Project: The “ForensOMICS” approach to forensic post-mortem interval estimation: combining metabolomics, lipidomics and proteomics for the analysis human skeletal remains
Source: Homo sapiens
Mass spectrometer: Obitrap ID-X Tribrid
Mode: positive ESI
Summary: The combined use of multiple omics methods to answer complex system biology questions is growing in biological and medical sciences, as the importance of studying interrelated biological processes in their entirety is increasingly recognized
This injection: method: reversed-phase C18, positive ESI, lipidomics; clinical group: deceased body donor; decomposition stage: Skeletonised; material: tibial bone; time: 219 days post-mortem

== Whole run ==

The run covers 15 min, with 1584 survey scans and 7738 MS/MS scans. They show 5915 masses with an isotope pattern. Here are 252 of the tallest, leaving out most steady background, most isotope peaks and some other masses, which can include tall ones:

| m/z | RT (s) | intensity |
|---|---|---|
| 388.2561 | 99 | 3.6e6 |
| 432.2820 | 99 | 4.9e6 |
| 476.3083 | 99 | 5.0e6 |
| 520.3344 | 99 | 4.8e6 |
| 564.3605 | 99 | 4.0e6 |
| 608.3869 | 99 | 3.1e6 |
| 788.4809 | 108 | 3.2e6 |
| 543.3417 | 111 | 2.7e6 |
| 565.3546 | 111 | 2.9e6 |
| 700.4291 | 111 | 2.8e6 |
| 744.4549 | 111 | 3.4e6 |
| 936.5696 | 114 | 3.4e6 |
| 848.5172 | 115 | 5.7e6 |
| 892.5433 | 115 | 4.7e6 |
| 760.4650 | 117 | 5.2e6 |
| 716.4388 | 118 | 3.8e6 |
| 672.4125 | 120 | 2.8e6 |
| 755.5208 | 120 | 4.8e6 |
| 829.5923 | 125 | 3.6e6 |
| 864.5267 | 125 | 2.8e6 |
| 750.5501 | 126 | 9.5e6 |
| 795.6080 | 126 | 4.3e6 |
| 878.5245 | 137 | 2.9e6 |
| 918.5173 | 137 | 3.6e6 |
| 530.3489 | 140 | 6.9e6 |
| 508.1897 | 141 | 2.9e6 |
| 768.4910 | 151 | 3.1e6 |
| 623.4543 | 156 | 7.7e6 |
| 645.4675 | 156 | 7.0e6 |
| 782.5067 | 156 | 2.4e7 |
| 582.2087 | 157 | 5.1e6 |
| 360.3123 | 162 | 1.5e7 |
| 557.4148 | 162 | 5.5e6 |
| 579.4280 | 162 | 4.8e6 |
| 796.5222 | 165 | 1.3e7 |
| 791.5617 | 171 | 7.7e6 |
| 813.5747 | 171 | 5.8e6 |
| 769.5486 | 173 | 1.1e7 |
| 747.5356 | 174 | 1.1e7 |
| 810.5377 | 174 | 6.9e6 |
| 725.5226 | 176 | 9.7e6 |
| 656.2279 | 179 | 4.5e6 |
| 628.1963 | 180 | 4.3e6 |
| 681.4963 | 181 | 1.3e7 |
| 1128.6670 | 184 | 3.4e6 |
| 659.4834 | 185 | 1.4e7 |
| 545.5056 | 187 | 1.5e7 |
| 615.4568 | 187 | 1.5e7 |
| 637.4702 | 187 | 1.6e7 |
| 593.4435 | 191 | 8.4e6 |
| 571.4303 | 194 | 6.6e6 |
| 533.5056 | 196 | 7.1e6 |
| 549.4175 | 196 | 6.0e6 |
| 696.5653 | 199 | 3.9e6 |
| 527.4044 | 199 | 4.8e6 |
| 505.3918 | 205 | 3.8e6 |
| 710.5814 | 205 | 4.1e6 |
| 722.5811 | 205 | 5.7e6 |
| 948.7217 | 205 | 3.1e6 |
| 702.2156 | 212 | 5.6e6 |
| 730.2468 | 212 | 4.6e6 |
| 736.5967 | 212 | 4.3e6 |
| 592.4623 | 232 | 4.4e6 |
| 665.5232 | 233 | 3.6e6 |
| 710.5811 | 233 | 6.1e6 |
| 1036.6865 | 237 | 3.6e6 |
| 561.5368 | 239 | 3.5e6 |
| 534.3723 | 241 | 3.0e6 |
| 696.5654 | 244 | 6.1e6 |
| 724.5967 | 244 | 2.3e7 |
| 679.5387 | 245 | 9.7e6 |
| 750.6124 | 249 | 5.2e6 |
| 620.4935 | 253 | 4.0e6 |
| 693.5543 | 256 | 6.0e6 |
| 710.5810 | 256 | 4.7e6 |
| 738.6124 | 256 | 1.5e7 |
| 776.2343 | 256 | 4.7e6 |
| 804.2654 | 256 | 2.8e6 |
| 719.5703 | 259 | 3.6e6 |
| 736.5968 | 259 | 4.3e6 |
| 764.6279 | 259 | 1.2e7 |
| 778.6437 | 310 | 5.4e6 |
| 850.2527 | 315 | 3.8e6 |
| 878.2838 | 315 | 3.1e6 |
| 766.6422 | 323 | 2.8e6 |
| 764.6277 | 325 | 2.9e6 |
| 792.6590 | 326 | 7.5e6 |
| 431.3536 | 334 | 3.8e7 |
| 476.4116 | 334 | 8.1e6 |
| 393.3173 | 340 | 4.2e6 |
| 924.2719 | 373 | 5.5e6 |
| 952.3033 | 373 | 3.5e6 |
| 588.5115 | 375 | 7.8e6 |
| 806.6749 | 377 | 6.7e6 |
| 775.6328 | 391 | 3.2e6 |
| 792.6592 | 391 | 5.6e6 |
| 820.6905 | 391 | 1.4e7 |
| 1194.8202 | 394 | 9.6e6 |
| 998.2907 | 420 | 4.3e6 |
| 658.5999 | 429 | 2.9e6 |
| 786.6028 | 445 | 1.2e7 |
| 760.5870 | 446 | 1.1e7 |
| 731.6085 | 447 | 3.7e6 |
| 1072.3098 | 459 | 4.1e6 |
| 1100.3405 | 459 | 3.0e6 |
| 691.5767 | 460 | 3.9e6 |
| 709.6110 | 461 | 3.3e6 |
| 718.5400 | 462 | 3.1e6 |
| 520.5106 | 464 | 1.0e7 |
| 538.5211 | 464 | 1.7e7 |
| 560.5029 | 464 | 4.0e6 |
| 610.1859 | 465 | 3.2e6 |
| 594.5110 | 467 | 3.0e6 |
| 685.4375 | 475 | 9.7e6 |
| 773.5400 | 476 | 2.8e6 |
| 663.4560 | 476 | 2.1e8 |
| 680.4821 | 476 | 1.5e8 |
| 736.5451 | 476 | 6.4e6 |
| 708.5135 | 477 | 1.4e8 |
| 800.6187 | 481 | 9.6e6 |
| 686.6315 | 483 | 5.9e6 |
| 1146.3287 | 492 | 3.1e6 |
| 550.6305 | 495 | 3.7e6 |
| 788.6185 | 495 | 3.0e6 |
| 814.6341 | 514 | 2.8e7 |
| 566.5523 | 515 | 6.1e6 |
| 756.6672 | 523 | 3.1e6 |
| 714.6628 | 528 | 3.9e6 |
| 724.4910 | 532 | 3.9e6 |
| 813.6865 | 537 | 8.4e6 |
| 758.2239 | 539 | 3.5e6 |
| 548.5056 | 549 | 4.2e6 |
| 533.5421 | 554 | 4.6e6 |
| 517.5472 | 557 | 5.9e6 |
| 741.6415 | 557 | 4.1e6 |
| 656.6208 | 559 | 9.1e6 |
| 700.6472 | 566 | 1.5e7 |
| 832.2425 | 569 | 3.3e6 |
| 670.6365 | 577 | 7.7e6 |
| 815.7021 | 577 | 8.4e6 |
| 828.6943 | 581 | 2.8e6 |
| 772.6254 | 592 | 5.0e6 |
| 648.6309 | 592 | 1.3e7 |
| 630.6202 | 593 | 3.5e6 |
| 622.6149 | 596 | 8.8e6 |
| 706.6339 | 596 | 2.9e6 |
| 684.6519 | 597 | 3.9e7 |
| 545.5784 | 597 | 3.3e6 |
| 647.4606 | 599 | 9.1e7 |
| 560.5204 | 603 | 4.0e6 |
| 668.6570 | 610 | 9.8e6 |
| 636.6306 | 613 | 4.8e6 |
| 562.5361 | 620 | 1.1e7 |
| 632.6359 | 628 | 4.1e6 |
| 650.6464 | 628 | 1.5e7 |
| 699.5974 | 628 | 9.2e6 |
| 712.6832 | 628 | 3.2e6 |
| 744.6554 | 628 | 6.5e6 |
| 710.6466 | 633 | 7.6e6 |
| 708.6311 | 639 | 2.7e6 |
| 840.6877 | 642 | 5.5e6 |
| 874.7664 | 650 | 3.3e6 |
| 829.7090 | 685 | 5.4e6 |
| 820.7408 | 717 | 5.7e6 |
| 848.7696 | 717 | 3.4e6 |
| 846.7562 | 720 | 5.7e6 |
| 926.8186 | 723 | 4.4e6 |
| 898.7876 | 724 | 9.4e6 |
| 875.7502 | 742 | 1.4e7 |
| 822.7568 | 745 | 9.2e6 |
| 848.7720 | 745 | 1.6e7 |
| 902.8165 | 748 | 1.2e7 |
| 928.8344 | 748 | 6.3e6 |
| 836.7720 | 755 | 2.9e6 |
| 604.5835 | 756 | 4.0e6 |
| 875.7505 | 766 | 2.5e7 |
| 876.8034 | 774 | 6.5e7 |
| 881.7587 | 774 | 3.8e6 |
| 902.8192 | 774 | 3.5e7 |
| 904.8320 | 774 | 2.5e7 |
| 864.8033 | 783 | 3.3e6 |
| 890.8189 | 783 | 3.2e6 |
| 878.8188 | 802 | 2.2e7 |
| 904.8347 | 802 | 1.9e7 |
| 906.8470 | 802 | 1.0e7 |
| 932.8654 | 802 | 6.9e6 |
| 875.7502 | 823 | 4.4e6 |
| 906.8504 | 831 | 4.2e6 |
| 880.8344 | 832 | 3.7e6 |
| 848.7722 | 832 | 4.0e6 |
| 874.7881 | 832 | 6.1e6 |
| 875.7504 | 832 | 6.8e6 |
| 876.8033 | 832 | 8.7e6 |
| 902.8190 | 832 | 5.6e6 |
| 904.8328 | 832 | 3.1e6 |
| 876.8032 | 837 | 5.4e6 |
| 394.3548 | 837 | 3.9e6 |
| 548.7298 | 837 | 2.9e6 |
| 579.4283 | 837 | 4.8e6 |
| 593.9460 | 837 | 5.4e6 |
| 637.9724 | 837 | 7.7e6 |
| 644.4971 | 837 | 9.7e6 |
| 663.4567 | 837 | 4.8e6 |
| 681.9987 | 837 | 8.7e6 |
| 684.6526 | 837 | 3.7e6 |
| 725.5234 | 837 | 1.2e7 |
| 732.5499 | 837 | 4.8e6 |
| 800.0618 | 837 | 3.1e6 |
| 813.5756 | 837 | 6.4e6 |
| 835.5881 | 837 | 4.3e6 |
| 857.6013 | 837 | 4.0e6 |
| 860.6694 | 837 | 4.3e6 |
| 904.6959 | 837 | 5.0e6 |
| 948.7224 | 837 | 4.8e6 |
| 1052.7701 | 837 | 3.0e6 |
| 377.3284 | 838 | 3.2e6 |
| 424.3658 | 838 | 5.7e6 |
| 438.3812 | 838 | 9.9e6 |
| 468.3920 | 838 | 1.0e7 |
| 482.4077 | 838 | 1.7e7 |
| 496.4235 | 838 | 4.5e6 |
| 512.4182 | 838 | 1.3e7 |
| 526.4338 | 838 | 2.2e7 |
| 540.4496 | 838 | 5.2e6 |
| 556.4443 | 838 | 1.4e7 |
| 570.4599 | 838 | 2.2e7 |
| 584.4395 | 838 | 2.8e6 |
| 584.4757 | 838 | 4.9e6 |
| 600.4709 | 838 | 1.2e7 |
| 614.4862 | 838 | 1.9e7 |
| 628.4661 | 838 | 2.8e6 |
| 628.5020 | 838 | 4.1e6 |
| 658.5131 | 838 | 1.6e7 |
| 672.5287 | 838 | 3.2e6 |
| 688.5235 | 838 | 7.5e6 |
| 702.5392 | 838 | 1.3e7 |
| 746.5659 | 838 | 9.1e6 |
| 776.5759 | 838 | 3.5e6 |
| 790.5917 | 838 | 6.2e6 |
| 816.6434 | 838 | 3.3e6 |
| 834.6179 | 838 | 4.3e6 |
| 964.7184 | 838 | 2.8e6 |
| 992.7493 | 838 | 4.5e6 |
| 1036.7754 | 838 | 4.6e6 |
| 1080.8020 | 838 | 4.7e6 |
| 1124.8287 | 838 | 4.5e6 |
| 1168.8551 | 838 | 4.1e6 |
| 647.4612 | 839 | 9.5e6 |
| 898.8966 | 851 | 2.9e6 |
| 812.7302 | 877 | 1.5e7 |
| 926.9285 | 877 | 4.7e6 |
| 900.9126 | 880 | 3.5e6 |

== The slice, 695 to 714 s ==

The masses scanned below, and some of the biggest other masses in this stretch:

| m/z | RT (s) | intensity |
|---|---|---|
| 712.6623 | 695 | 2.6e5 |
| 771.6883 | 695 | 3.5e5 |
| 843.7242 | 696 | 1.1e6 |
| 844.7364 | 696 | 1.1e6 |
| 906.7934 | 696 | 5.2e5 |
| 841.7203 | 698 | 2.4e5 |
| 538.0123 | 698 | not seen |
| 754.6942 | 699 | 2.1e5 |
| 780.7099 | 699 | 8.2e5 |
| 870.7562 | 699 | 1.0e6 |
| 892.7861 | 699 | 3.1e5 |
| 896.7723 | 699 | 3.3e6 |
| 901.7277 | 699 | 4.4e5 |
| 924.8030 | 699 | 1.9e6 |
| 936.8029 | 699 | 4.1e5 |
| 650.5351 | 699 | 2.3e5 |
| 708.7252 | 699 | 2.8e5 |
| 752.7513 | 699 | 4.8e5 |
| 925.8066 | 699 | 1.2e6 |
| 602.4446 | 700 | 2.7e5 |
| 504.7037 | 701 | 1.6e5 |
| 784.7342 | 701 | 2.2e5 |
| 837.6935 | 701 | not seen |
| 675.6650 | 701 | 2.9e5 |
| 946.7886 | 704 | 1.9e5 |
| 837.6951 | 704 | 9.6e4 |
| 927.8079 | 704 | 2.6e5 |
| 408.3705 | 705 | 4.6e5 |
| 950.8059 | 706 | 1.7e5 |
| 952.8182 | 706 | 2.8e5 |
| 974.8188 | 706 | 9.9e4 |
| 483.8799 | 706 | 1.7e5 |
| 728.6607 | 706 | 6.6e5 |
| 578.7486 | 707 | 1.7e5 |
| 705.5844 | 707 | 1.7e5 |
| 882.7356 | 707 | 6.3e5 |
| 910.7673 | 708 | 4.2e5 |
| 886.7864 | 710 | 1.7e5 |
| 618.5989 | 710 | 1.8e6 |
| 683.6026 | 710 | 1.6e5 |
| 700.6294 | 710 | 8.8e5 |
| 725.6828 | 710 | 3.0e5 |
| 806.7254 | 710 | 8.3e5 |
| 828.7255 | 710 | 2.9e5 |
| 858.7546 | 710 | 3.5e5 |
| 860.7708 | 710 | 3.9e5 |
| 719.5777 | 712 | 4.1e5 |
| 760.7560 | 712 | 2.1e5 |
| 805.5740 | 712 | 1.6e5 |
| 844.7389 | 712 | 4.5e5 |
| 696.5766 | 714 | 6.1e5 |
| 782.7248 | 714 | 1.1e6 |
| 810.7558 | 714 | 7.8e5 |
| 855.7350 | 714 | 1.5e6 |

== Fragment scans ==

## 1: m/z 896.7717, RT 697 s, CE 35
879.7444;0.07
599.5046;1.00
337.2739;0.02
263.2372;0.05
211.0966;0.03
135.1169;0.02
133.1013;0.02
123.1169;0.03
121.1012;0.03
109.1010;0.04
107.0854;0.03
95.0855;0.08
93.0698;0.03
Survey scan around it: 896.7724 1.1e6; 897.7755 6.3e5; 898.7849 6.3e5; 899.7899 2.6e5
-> Level 3: TG 54:6 | C57H98O6 | [M+NH4]+.
Peak formulas, by exact mass: 879.7444 C57H99O6+ (loss of NH3); 599.5046 C39H67O4+; 263.2372 C18H31O+; 109.1010 C8H13+; 95.0855 C7H11+

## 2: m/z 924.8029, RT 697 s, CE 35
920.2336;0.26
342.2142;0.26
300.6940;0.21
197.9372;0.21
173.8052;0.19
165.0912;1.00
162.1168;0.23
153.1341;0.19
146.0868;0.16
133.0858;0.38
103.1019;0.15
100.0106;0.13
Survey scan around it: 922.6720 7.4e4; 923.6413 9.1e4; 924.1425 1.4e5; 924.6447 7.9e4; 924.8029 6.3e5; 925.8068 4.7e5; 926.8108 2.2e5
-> Ion formula probably C59H106NO6+. Some main peaks are unassigned, so the spectrum may be mixed.

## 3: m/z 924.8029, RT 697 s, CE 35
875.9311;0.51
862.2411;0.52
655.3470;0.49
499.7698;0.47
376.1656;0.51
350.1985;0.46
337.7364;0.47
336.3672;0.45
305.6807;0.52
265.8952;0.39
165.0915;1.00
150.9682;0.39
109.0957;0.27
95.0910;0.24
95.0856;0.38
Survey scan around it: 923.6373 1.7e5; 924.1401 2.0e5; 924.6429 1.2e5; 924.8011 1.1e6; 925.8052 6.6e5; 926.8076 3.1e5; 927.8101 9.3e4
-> Ion formula probably C59H106NO6+.

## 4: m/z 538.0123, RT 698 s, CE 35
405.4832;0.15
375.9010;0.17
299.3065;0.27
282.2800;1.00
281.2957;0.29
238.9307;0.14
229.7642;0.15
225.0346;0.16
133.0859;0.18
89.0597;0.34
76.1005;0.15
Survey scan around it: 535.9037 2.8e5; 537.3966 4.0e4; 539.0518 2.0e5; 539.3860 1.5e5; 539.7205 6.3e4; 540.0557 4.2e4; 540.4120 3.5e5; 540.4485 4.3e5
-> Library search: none. No formula scored well. By mass alone: 89.0597 C4H9O2+.

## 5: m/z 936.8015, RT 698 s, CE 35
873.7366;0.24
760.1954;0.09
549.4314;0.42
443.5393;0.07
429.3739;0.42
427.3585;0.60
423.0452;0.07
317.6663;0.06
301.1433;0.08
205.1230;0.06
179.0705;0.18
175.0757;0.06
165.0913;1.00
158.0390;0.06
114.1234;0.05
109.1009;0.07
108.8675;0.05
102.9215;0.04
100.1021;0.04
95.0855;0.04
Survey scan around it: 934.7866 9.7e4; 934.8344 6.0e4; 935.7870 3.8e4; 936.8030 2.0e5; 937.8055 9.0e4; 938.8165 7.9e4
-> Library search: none. No formula scored well. By mass alone: 165.0913 C10H13O2+, 109.1009 C8H13+.

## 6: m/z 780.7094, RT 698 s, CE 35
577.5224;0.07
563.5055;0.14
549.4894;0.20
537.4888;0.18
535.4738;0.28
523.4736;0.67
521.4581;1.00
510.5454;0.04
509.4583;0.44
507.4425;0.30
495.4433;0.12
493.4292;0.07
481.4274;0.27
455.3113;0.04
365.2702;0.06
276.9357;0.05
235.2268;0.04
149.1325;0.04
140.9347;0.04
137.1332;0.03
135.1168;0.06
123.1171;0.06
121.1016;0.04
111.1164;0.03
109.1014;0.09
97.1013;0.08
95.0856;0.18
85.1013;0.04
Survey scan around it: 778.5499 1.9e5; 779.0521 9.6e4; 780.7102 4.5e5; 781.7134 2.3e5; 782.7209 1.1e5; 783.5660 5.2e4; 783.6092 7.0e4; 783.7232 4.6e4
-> Lipid: TG 45:1 (C48H90O6, [M+NH4]+). Only the total of carbons and double bonds is known.
Peak formulas, by exact mass: 563.5055 C36H67O4+; 549.4894 C35H65O4+; 537.4888 C34H65O4+; 535.4738 C34H63O4+; 523.4736 C33H63O4+; 521.4581 C33H61O4+; 509.4583 C32H61O4+; 507.4425 C32H59O4+; 481.4274 C30H57O4+; 365.2702 C22H37O4+; 135.1168 C10H15+; 123.1171 C9H15+; 109.1014 C8H13+; 97.1013 C7H13+; 95.0856 C7H11+; 85.1013 C6H13+

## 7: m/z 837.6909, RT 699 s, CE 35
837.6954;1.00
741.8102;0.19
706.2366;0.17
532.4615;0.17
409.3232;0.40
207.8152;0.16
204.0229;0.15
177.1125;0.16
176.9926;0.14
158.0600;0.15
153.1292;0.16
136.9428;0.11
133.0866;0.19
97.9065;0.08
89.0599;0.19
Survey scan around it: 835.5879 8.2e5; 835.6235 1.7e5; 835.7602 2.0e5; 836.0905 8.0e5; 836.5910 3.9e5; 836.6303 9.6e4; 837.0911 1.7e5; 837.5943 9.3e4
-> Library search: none. No formula scored well. By mass alone: 89.0599 C4H9O2+.

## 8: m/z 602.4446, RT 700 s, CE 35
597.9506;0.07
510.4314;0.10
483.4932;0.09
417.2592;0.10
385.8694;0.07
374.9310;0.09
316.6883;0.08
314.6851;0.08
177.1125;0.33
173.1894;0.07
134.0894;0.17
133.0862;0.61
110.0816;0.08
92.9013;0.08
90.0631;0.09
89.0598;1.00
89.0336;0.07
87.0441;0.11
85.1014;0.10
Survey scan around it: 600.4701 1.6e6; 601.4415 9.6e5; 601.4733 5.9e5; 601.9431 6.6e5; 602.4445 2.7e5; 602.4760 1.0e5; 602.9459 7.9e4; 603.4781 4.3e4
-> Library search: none. No formula scored well. By mass alone: 89.0598 C4H9O2+, 87.0441 C4H7O2+, 85.1014 C6H13+. The spectrum may be mixed.

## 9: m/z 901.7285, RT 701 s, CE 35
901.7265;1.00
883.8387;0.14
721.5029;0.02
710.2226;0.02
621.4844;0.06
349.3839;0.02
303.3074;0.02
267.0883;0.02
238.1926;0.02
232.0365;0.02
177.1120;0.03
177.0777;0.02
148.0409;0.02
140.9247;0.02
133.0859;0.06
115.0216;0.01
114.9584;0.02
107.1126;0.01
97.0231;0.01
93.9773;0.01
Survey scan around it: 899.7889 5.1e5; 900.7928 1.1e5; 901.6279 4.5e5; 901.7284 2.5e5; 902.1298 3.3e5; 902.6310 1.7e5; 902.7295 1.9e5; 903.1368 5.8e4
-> Elutes with scan 1, and together they fit one molecule, C57H98O6, as [M+NH4]+ there and [M+Na]+ here. So this ion is probably C57H98NaO6+.

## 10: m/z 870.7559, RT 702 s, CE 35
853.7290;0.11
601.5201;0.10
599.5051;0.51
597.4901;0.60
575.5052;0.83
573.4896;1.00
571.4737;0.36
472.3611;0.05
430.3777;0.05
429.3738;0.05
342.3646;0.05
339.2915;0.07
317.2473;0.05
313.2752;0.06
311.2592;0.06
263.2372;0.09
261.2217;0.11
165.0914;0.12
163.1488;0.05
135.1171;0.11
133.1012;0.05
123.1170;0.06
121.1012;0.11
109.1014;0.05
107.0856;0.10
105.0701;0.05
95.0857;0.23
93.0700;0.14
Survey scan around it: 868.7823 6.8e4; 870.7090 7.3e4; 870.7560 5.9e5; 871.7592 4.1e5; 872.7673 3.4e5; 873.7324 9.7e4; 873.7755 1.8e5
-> Level 3: TG 52:5 | C55H96O6 | [M+NH4]+.
Peak formulas, by exact mass: 853.7290 C55H97O6+ (loss of NH3); 601.5201 C39H69O4+; 599.5051 C39H67O4+; 597.4901 C39H65O4+; 575.5052 C37H67O4+; 573.4896 C37H65O4+; 571.4737 C37H63O4+; 429.3738 C29H49O2+; 317.2473 C21H33O2+; 313.2752 C19H37O3+; 311.2592 C19H35O3+; 263.2372 C18H31O+; 261.2217 C18H29O+; 165.0914 C10H13O2+; 163.1488 C12H19+; 135.1171 C10H15+; 123.1170 C9H15+; 121.1012 C9H13+; 109.1014 C8H13+; 107.0856 C8H11+; 105.0701 C8H9+; 95.0857 C7H11+; 93.0700 C7H9+

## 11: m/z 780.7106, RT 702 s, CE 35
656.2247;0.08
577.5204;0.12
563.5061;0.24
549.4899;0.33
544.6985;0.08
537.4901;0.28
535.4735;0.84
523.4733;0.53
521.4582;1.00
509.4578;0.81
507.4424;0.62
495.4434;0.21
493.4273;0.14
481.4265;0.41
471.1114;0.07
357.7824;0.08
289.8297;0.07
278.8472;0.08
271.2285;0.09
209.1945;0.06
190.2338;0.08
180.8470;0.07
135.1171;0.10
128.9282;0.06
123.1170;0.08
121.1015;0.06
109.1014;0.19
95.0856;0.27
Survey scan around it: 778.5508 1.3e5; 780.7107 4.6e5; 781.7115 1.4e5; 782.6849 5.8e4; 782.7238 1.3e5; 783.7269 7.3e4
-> triacylglycerol; TG 45:1; C48H90O6; [M+NH4]+. Sum composition; the individual chains are not resolved.
Peak formulas, by exact mass: 577.5204 C37H69O4+; 563.5061 C36H67O4+; 549.4899 C35H65O4+; 537.4901 C34H65O4+; 535.4735 C34H63O4+; 523.4733 C33H63O4+; 521.4582 C33H61O4+; 509.4578 C32H61O4+; 507.4424 C32H59O4+; 493.4273 C31H57O4+; 481.4265 C30H57O4+; 135.1171 C10H15+; 123.1170 C9H15+; 121.1015 C9H13+; 109.1014 C8H13+; 95.0856 C7H11+

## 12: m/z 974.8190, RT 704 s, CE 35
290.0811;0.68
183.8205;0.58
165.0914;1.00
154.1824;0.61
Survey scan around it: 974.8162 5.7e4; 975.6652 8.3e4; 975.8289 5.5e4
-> The ion is C63H108NO6+. Likely class: Glycerolipids.
Peak formulas, by exact mass: 290.0811 C18H12NO3+; 165.0914 C10H13O2+

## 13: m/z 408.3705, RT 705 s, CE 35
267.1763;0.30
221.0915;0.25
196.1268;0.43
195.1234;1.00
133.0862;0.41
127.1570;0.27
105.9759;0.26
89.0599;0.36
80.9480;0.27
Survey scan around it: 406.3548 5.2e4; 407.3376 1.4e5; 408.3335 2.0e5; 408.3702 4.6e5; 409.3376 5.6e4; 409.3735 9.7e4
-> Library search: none. No formula scored well. By mass alone: 89.0599 C4H9O2+.

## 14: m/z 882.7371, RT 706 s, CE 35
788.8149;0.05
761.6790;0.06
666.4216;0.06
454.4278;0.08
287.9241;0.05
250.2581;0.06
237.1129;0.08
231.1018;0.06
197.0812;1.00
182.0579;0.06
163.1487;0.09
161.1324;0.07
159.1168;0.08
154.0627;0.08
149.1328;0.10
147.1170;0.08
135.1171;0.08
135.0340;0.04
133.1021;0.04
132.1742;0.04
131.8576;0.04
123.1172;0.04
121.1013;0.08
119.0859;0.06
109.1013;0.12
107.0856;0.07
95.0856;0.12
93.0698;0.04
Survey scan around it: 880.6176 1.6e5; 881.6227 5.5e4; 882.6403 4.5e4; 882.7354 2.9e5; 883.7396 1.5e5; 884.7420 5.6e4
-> Likely formula C59H92O4 ([M+NH4]+, ion C59H96NO4+). A better scan would help confirm this.
Peak formulas, by exact mass: 761.6790 C52H89O3+ (loss of C7H7NO); 237.1129 C13H17O4+; 231.1018 C14H15O3+; 197.0812 C10H13O4+; 163.1487 C12H19+; 161.1324 C12H17+; 159.1168 C12H15+; 149.1328 C11H17+; 147.1170 C11H15+; 135.1171 C10H15+; 121.1013 C9H13+; 119.0859 C9H11+; 109.1013 C8H13+; 107.0856 C8H11+; 95.0856 C7H11+; 93.0698 C7H9+
Ranked candidates for C59H92O4 [M+NH4]+: Ubiquinol, COc1c(O)c(C)c(CC=C(C)CCC=C(C)CCC=C(C)CCC=C(C)CCC=C(C)CCC=C(C)CCC=C(C)CCC=C(C)CCC=C(C)CCC=C(C)C)c(O)c1OC (0.37); other (0.63)

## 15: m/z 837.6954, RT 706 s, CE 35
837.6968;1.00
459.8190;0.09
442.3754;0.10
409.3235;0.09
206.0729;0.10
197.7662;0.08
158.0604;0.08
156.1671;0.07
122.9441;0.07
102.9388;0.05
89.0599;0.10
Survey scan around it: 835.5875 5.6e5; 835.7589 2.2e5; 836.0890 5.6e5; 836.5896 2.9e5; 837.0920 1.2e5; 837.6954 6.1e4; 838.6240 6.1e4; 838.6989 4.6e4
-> The ion is C52H94NaO6+. A better scan would help confirm this. The spectrum may be mixed.

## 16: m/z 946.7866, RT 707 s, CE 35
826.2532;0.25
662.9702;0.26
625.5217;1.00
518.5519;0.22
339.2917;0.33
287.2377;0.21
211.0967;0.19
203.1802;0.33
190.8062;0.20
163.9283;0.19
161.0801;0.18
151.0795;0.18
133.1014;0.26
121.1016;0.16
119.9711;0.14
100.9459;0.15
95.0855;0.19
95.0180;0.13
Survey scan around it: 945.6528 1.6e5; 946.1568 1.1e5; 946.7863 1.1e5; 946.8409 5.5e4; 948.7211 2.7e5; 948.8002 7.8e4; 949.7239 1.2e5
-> The ion is C61H104NO6+.
Peak formulas, by exact mass: 339.2917 C24H37N+•; 287.2377 C20H31O+; 211.0967 C11H15O4+; 203.1802 C15H23+; 161.0801 C7H13O4+; 121.1016 C9H13+; 95.0855 C7H11+

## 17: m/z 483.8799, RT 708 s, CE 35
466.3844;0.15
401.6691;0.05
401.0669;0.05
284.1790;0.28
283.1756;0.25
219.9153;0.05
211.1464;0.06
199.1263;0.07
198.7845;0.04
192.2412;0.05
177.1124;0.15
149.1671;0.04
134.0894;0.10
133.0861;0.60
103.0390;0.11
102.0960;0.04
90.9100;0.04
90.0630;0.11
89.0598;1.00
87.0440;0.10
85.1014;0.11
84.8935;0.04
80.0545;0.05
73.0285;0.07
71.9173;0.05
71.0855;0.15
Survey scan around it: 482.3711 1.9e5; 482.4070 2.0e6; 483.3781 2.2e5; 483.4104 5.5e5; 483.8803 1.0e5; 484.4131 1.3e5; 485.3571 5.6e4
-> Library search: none. No formula scored well. By mass alone: 103.0390 C4H7O3+, 89.0598 C4H9O2+, 87.0440 C4H7O2+, 85.1014 C6H13+, 73.0285 C3H5O2+, 71.0855 C5H11+. The spectrum may be mixed.

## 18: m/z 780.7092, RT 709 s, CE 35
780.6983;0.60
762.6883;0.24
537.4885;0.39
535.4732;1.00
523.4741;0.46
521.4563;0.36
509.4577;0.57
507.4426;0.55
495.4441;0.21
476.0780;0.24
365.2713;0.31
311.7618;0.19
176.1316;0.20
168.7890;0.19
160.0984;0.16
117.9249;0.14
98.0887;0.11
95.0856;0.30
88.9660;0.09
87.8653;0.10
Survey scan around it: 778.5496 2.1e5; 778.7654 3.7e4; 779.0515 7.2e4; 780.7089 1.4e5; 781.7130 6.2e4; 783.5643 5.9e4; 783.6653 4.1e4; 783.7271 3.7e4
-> The ion is C48H94NO6+.
Peak formulas, by exact mass: 537.4885 C34H65O4+; 535.4732 C34H63O4+; 523.4741 C33H63O4+; 521.4563 C33H61O4+; 509.4577 C32H61O4+; 507.4426 C32H59O4+; 95.0856 C7H11+

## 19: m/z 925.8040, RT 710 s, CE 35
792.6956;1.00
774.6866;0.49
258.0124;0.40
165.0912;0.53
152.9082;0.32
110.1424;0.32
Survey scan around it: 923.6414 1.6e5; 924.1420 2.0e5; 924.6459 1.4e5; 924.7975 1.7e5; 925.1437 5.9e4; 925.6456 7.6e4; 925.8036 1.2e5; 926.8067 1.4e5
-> Ion formula probably C59H106NO6+. What was isolated is the M+1 isotope of that ion.

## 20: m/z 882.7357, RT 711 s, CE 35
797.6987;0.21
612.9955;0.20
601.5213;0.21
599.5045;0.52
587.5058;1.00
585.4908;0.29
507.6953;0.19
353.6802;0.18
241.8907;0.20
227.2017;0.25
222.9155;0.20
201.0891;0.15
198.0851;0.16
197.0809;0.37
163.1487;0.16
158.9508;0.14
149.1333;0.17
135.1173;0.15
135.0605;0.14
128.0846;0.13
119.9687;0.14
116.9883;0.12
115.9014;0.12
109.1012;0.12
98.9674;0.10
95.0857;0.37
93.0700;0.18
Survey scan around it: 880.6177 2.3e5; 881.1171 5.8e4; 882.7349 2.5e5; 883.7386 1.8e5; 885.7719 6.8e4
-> Ion formula probably C59H96NO4+. A better scan would help confirm this.
Peak formulas, by exact mass: 601.5213 C39H69O4+; 599.5045 C39H67O4+; 587.5058 C38H67O4+; 585.4908 C41H63NO+•; 227.2017 C14H27O2+; 197.0809 C10H13O4+; 163.1487 C12H19+; 149.1333 C11H17+; 135.1173 C10H15+; 109.1012 C8H13+; 95.0857 C7H11+; 93.0700 C7H9+

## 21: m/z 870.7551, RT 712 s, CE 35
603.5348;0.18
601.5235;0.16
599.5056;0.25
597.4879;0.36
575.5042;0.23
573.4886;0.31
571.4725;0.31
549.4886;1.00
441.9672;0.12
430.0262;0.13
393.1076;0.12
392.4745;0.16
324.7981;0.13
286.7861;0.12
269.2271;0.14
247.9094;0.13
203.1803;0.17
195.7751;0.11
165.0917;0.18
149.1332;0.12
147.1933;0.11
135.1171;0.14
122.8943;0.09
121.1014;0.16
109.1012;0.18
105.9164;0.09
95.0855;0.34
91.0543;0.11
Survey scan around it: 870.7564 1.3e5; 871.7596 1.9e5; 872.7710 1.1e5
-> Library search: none. No formula scored well. By mass alone: 165.0917 C10H13O2+, 149.1332 C11H17+, 135.1171 C10H15+, 121.1014 C9H13+, 109.1012 C8H13+, 95.0855 C7H11+, 91.0543 C7H7+.

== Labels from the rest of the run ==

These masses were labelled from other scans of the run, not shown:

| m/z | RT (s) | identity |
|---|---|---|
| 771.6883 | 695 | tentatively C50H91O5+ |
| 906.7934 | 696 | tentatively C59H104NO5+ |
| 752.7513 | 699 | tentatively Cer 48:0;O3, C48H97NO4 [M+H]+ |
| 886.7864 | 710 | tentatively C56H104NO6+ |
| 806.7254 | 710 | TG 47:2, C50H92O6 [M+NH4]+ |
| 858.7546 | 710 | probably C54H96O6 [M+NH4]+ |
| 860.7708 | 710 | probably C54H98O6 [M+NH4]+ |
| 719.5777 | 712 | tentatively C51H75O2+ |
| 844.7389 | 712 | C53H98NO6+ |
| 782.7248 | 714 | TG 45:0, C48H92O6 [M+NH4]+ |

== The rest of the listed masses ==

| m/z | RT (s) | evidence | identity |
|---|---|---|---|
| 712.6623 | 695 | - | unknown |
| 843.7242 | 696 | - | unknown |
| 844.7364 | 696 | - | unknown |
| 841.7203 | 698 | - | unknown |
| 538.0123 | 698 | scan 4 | unknown |
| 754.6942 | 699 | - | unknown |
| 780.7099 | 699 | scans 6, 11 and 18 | TG 45:1, C48H90O6 [M+NH4]+ |
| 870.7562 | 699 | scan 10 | TG 52:5, C55H96O6 [M+NH4]+ |
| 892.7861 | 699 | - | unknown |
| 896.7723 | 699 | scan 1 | TG 54:6, C57H98O6 [M+NH4]+ |
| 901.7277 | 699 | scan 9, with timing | probably [M+Na]+ of the molecule that gives 896.7723 (TG 54:6) |
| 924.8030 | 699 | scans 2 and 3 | tentatively C59H106NO6+ (the spectrum may be mixed) |
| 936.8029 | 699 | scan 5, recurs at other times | unknown (perhaps background, or a peak's tail) |
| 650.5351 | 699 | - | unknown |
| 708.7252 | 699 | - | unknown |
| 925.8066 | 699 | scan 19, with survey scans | probably an isotope peak of 924.8030 |
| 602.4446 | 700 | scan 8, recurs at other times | unknown (perhaps background, or a peak's tail) |
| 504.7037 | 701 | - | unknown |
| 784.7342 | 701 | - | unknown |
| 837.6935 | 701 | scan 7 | unknown |
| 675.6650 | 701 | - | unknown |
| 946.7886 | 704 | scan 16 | C61H104NO6+ |
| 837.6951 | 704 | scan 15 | probably C52H94NaO6+ (the spectrum may be mixed) |
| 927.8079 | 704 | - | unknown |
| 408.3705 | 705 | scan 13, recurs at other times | unknown (perhaps background, or a peak's tail) |
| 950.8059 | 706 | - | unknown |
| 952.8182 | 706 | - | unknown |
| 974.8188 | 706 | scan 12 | C63H108NO6+ |
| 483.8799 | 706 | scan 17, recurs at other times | unknown (perhaps background, or a peak's tail) |
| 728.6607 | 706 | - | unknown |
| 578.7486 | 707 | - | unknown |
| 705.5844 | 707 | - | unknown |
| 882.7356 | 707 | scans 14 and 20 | probably C59H92O4 [M+NH4]+ |
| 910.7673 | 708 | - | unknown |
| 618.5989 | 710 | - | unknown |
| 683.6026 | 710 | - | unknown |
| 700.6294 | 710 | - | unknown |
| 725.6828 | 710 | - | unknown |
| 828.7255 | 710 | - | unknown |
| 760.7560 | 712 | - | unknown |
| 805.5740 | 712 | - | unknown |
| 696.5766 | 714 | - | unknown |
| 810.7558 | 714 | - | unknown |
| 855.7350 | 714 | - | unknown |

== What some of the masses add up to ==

- At 699 s, 2 masses probably come from one molecule, TG 54:6 (C57H98O6): 896.7723 [M+NH4]+ and 901.7277 [M+Na]+.